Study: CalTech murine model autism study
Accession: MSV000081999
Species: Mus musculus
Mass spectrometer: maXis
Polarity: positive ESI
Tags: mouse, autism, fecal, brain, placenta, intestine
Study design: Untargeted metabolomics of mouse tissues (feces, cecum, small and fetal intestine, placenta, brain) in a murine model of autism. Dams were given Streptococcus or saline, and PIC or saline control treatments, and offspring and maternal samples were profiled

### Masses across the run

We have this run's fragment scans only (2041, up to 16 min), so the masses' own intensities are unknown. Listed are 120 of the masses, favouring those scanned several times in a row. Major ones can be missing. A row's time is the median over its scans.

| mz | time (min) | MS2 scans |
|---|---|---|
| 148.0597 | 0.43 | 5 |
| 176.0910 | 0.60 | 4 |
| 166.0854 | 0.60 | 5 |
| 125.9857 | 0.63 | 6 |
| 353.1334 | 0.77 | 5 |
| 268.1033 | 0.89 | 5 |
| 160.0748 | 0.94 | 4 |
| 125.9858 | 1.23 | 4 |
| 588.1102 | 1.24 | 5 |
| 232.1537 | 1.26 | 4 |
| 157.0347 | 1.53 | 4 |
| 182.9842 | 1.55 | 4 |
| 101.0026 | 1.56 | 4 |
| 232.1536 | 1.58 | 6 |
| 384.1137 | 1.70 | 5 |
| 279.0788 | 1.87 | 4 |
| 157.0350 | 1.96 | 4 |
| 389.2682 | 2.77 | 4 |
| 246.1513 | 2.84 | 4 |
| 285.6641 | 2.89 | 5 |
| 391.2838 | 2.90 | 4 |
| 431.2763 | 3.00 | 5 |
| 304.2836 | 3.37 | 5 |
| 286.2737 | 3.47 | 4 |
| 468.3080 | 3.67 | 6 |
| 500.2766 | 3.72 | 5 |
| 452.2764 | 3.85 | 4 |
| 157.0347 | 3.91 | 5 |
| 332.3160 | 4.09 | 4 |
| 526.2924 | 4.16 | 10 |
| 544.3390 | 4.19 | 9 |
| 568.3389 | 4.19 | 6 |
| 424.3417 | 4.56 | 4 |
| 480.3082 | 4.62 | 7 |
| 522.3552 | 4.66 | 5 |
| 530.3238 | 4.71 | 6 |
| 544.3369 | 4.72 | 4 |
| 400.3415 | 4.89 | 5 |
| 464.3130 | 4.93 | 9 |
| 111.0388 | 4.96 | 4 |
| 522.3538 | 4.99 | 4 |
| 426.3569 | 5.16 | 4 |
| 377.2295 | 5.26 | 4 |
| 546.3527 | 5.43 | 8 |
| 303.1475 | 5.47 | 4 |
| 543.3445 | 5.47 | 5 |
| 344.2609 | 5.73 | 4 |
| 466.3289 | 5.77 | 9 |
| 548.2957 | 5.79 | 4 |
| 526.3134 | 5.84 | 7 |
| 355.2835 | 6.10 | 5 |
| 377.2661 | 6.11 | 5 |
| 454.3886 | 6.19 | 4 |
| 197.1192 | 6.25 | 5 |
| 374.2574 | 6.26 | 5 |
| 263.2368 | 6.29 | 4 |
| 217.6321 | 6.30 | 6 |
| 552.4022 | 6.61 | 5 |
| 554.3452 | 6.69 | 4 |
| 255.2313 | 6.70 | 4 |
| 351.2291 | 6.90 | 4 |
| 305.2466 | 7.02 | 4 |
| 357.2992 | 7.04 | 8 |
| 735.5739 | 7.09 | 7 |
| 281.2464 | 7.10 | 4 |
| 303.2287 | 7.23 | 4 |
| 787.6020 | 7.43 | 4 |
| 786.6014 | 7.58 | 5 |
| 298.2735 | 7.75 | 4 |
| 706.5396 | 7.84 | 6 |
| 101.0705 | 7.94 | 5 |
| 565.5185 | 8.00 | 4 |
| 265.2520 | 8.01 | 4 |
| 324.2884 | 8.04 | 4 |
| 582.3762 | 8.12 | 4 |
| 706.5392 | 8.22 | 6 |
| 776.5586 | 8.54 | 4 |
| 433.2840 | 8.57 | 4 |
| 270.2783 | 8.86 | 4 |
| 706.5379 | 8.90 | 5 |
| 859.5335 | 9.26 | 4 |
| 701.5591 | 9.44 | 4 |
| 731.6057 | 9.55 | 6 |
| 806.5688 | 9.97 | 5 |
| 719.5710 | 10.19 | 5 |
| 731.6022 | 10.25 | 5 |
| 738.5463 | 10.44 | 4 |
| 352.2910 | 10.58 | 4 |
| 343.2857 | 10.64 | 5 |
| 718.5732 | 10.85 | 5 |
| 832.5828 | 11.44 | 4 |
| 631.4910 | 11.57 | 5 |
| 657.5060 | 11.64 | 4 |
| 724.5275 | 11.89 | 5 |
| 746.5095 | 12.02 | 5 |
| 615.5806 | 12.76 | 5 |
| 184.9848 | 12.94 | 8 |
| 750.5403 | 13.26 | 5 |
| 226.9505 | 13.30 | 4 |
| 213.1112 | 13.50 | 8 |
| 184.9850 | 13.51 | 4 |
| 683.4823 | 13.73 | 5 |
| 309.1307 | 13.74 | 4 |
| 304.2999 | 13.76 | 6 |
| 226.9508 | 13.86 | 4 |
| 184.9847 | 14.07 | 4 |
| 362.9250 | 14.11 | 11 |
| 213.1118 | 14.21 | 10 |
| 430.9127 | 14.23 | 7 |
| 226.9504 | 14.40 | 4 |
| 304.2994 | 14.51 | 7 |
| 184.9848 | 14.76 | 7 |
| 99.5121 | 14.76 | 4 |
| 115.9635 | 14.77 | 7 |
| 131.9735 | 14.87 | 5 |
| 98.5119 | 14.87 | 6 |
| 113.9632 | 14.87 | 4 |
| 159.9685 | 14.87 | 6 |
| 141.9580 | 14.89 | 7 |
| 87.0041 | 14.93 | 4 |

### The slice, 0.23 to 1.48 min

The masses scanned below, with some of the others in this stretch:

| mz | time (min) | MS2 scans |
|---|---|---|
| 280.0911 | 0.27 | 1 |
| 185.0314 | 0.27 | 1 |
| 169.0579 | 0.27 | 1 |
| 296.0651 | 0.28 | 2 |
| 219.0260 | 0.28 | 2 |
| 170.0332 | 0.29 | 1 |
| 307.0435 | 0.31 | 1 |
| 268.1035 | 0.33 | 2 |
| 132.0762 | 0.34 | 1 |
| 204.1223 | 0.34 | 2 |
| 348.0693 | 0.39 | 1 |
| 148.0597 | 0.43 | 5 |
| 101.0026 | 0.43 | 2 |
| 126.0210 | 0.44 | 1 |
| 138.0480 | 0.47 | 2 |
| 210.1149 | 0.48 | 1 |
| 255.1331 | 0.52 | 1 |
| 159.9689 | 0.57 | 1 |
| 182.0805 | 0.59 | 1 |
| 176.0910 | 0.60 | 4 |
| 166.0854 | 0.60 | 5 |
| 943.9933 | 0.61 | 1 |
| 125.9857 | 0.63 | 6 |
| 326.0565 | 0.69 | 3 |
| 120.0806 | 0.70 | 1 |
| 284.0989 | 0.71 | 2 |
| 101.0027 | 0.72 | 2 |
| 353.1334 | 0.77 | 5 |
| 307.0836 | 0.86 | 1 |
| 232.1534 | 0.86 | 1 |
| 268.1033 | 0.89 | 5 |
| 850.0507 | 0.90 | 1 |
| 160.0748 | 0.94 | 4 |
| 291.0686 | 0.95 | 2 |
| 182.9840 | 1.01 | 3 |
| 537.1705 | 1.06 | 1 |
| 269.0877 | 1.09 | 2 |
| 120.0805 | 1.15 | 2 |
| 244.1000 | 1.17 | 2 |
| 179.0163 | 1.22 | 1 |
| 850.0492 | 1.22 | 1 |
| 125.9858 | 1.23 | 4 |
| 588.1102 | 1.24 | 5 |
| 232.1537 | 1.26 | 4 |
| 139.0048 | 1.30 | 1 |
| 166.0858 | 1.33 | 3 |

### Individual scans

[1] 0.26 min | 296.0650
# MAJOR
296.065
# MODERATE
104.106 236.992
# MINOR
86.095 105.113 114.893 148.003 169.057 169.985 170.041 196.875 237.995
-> C8H20NO6P, seen as [M+K]+; assigned to Glycero-3-phosphocholine, C[N+](C)(C)CCOP(=O)([O-])OCC(O)CO. Likely class: Glycerophospholipids.
Annotated peaks: 86.095 = C5H12N+; 104.106 = C5H14NO+ choline; 236.992 = C5H11KO6P+ (*CCOP(=O)([O-])OCC(O)CO); 296.065 = C8H20KNO6P+ (precursor)
Candidates for C8H20NO6P [M+K]+, with the chance of each: Glycero-3-phosphocholine, C[N+](C)(C)CCOP(=O)([O-])OCC(O)CO 0.92; other 0.08

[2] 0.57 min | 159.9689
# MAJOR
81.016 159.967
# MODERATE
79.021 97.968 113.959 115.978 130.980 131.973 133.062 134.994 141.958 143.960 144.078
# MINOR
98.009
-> Neutral losses: H2O to 141.958, CO to 131.973, CO2 to 115.978.

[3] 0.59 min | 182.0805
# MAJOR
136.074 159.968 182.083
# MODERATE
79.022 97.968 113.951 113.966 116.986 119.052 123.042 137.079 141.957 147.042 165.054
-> Neutral losses: NH3 to 165.054, H2O + NH3 to 147.042, CH2O2 to 136.074.

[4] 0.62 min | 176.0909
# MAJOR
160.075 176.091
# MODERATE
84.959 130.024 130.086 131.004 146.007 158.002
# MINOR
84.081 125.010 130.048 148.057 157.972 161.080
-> Composition C7H14NO4+; not identified further. This scan alone may not settle the call.

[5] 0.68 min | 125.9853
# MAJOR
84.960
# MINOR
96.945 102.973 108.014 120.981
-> Reads as calcium adduct ion (CaC3H4NO2+).

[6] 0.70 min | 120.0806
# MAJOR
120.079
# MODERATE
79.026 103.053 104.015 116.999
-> Best ion formula, uncertain: C8H10N+.

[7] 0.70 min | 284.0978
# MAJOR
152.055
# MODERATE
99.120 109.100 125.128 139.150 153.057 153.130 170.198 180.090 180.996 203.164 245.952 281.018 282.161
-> Composition C10H14N5O5+; not identified further. This scan alone may not settle the call. Some main peaks are unassigned, so the spectrum may be mixed.

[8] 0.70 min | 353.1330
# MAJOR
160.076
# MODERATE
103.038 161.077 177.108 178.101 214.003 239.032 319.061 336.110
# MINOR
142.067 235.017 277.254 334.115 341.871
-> Likely formula C16H20N2O7 ([M+H]+, ion C16H21N2O7+). This scan alone may not settle the call.
Annotated peaks: 103.038 = C4H7O3+; 160.076 = C10H10NO+

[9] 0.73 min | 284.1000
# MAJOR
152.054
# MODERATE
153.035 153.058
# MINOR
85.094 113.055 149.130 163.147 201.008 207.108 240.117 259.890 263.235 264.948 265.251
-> Likely formula C10H13N5O5 ([M+H]+, ion C10H14N5O5+). This scan alone may not settle the call.
Annotated peaks: 152.054 = C4H10NO5+

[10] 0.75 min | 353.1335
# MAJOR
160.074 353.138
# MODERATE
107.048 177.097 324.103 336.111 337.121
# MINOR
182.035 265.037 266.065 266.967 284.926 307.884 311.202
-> Unassigned.

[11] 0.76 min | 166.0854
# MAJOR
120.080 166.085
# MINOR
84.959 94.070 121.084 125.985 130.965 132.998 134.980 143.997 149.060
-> [M+H]+ of C9H11NO2, probably Phenylalanine, NC(Cc1ccccc1)C(=O)O. Likely class: Carboxylic acids and derivatives. This scan alone may not settle the call.
Annotated peaks: 120.080 = C8H10N+ phenylalanine immonium; 149.060 = C9H9O2+ loss of NH3; 166.085 = C9H12NO2+ (precursor)
Candidates for C9H11NO2 [M+H]+, with the chance of each: Phenylalanine, NC(Cc1ccccc1)C(=O)O 0.88; other 0.12

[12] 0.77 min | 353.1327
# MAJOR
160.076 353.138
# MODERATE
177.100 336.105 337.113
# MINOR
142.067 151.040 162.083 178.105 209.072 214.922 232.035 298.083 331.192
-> Neutral losses: NH3 to 336.105, C6H8O6 to 177.100.

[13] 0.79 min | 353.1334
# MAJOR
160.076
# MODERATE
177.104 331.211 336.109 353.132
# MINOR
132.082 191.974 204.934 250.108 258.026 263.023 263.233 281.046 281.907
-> Likely formula C16H20N2O7 ([M+H]+, ion C16H21N2O7+). Likely class: Organooxygen compounds.
Annotated peaks: 160.076 = C10H10NO+; 250.108 = C13H16NO4+; 336.109 = C16H18NO7+ loss of NH3; 353.132 = C16H21N2O7+ (precursor)

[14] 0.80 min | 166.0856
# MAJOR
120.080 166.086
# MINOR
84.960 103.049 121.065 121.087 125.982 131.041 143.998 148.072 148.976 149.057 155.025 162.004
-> [M+H]+ of C9H11NO2, probably Phenylalanine, NC(Cc1ccccc1)C(=O)O. Likely class: Carboxylic acids and derivatives. This scan alone may not settle the call.
Annotated peaks: 120.080 = C8H10N+ phenylalanine immonium; 166.086 = C9H12NO2+ (precursor)
Candidates for C9H11NO2 [M+H]+, with the chance of each: Phenylalanine, NC(Cc1ccccc1)C(=O)O 0.85; other 0.15

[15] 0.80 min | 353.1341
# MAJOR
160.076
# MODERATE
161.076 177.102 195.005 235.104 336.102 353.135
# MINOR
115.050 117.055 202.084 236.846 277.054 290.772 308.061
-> Likely formula C16H20N2O7 ([M+H]+, ion C16H21N2O7+).
Annotated peaks: 115.050 = C4H7N2O2+; 117.055 = C5H9O3+; 160.076 = C10H10NO+; 177.102 = C10H13N2O+; 202.084 = C12H12NO2+; 353.135 = C16H21N2O7+ (precursor)

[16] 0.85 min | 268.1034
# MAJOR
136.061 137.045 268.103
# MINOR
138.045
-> [M+H]+ of C10H13N5O4, probably Adenosine, Nc1ncnc2c1ncn2C1OC(CO)C(O)C1O.
Annotated peaks: 136.061 = C5H6N5+ protonated adenine; 137.045 = C5H5N4O+; 268.103 = C10H14N5O4+ (precursor)
Candidates for C10H13N5O4 [M+H]+, with the chance of each: Adenosine, Nc1ncnc2c1ncn2C1OC(CO)C(O)C1O 0.82; other 0.18

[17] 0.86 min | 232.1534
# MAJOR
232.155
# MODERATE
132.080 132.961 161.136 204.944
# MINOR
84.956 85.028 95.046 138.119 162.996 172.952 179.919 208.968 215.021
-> Composition C11H22NO4+; not identified further. This scan alone may not settle the call.

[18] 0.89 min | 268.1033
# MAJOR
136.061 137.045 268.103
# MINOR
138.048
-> [M+H]+ of C10H13N5O4, probably Adenosine, Nc1ncnc2c1ncn2C1OC(CO)C(O)C1O.
Annotated peaks: 136.061 = C5H6N5+ protonated adenine; 137.045 = C5H5N4O+; 268.103 = C10H14N5O4+ (precursor)
Candidates for C10H13N5O4 [M+H]+, with the chance of each: Adenosine, Nc1ncnc2c1ncn2C1OC(CO)C(O)C1O 0.82; other 0.18

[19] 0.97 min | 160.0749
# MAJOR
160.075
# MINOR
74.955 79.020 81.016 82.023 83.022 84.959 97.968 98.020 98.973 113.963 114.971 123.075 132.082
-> Best ion formula, uncertain: C10H10NO+. This scan alone may not settle the call.

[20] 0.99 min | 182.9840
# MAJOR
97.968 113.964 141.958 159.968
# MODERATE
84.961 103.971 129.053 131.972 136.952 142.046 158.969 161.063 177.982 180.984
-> Likely inorganic or metal-containing ion.

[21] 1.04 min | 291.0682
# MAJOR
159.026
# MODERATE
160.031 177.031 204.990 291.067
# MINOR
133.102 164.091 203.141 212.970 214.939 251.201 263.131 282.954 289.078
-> [M+Na]+ of C10H12N4O5, probably Inosine, O=c1nc[nH]c2c1ncn2C1OC(CO)C(O)C1O. Likely class: Purine nucleosides. This ion alone may not settle the call.

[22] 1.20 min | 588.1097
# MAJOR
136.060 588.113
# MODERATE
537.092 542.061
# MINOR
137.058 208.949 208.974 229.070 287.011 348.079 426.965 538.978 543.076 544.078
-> Best ion formula, uncertain: C17H28N5O14P2+.
Annotated peaks: 426.965 = C9H9N4O12P2+; 542.061 = C15H22N5O13P2+ loss of C2H6O; 544.078 = C15H24N5O13P2+ loss of C2H4O; 588.113 = C17H28N5O14P2+ (precursor)
Candidates for C17H27N5O14P2 [M+H]+, with the chance of each: Nc1ncnc2c1ncn2C1OC(COP(=O)(O)CP(=O)(O)OC2OC(CO)C(O)C(O)C2O)C(O)C1O 0.31; other 0.69

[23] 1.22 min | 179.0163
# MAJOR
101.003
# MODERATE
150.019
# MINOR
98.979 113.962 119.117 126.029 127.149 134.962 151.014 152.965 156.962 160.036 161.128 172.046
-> Best ion formula, uncertain: C4H12NaO2S2+. This scan alone may not settle the call.
Annotated peaks: 101.003 = C2H6NaOS+ loss of C2H6OS

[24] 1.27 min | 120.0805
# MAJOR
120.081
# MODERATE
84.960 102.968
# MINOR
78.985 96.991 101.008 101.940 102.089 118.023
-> Best ion formula, uncertain: C8H10N+. May be an in-source fragment.

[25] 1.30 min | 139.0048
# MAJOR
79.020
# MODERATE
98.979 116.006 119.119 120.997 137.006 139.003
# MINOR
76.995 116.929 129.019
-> Likely formula C3H6O4S ([M+H]+, ion C3H7O4S+). This scan alone may not settle the call.

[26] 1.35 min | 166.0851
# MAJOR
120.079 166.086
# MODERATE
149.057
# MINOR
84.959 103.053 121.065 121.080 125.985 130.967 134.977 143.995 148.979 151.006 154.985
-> [M+H]+ of C9H11NO2, probably Phenylalanine, NC(Cc1ccccc1)C(=O)O. This scan alone may not settle the call.
Annotated peaks: 120.079 = C8H10N+ phenylalanine immonium; 166.086 = C9H12NO2+ (precursor)
Candidates for C9H11NO2 [M+H]+, with the chance of each: Phenylalanine, NC(Cc1ccccc1)C(=O)O 0.75; other 0.25

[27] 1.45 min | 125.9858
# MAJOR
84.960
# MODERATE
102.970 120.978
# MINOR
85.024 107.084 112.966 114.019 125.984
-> Reads as calcium adduct ion (CaC3H4NO2+).

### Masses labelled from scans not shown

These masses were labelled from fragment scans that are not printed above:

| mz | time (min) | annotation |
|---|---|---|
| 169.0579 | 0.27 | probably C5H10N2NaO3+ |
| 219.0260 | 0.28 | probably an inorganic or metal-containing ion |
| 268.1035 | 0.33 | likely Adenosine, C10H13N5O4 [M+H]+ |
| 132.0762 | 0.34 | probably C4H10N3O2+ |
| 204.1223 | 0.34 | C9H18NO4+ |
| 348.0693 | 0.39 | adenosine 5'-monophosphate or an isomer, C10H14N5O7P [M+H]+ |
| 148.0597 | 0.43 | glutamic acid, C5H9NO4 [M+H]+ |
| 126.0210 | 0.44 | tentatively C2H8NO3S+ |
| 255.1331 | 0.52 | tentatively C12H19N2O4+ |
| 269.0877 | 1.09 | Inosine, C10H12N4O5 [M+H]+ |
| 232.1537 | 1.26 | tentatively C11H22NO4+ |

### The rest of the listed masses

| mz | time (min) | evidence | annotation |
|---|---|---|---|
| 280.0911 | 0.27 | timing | probably [M+Na]+ of the molecule that gives 296.0651 (Glycero-3-phosphocholine) |
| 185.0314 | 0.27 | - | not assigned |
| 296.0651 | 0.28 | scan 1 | Glycero-3-phosphocholine, C8H20NO6P [M+K]+ |
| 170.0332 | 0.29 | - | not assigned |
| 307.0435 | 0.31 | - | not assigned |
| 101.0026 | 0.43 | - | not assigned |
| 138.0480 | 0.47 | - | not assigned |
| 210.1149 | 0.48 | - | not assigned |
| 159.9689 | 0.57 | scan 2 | not assigned |
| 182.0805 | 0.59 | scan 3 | not assigned |
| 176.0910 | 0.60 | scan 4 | probably C7H14NO4+ |
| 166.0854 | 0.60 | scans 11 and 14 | likely Phenylalanine, C9H11NO2 [M+H]+ |
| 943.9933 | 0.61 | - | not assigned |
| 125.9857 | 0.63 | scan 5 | probably a calcium adduct ion |
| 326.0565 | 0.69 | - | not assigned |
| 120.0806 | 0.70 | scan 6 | tentatively C8H10N+ |
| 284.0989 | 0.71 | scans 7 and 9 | probably C10H13N5O5 [M+H]+ |
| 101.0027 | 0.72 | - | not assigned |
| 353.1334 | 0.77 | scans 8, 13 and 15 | probably C16H20N2O7 [M+H]+ |
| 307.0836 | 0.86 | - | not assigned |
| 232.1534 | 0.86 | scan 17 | probably C11H22NO4+ |
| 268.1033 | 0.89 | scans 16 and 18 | likely Adenosine, C10H13N5O4 [M+H]+ |
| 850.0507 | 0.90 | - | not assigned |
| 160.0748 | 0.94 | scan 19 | tentatively C10H10NO+ |
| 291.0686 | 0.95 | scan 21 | likely Inosine, C10H12N4O5 [M+Na]+ |
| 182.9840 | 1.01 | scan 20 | probably an inorganic or metal-containing ion |
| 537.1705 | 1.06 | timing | probably [2M+H]+ of the molecule that gives 269.0877 (Inosine) |
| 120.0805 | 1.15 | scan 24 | tentatively C8H10N+ |
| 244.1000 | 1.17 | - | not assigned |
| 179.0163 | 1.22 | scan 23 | tentatively C4H12NaO2S2+ |
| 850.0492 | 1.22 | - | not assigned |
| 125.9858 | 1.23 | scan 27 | probably a calcium adduct ion |
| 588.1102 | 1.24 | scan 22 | tentatively C17H28N5O14P2+ |
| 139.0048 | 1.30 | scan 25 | probably C3H6O4S [M+H]+ |
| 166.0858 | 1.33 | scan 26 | likely Phenylalanine, C9H11NO2 [M+H]+ |

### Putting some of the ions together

- At 0.28 min, 2 masses probably come from one molecule, Glycero-3-phosphocholine (C8H20NO6P): 296.0651 [M+K]+ and 280.0911 [M+Na]+.
- At 1.09 min, 2 masses probably come from one molecule, Inosine (C10H12N4O5): 269.0877 [M+H]+ and 537.1705 [2M+H]+.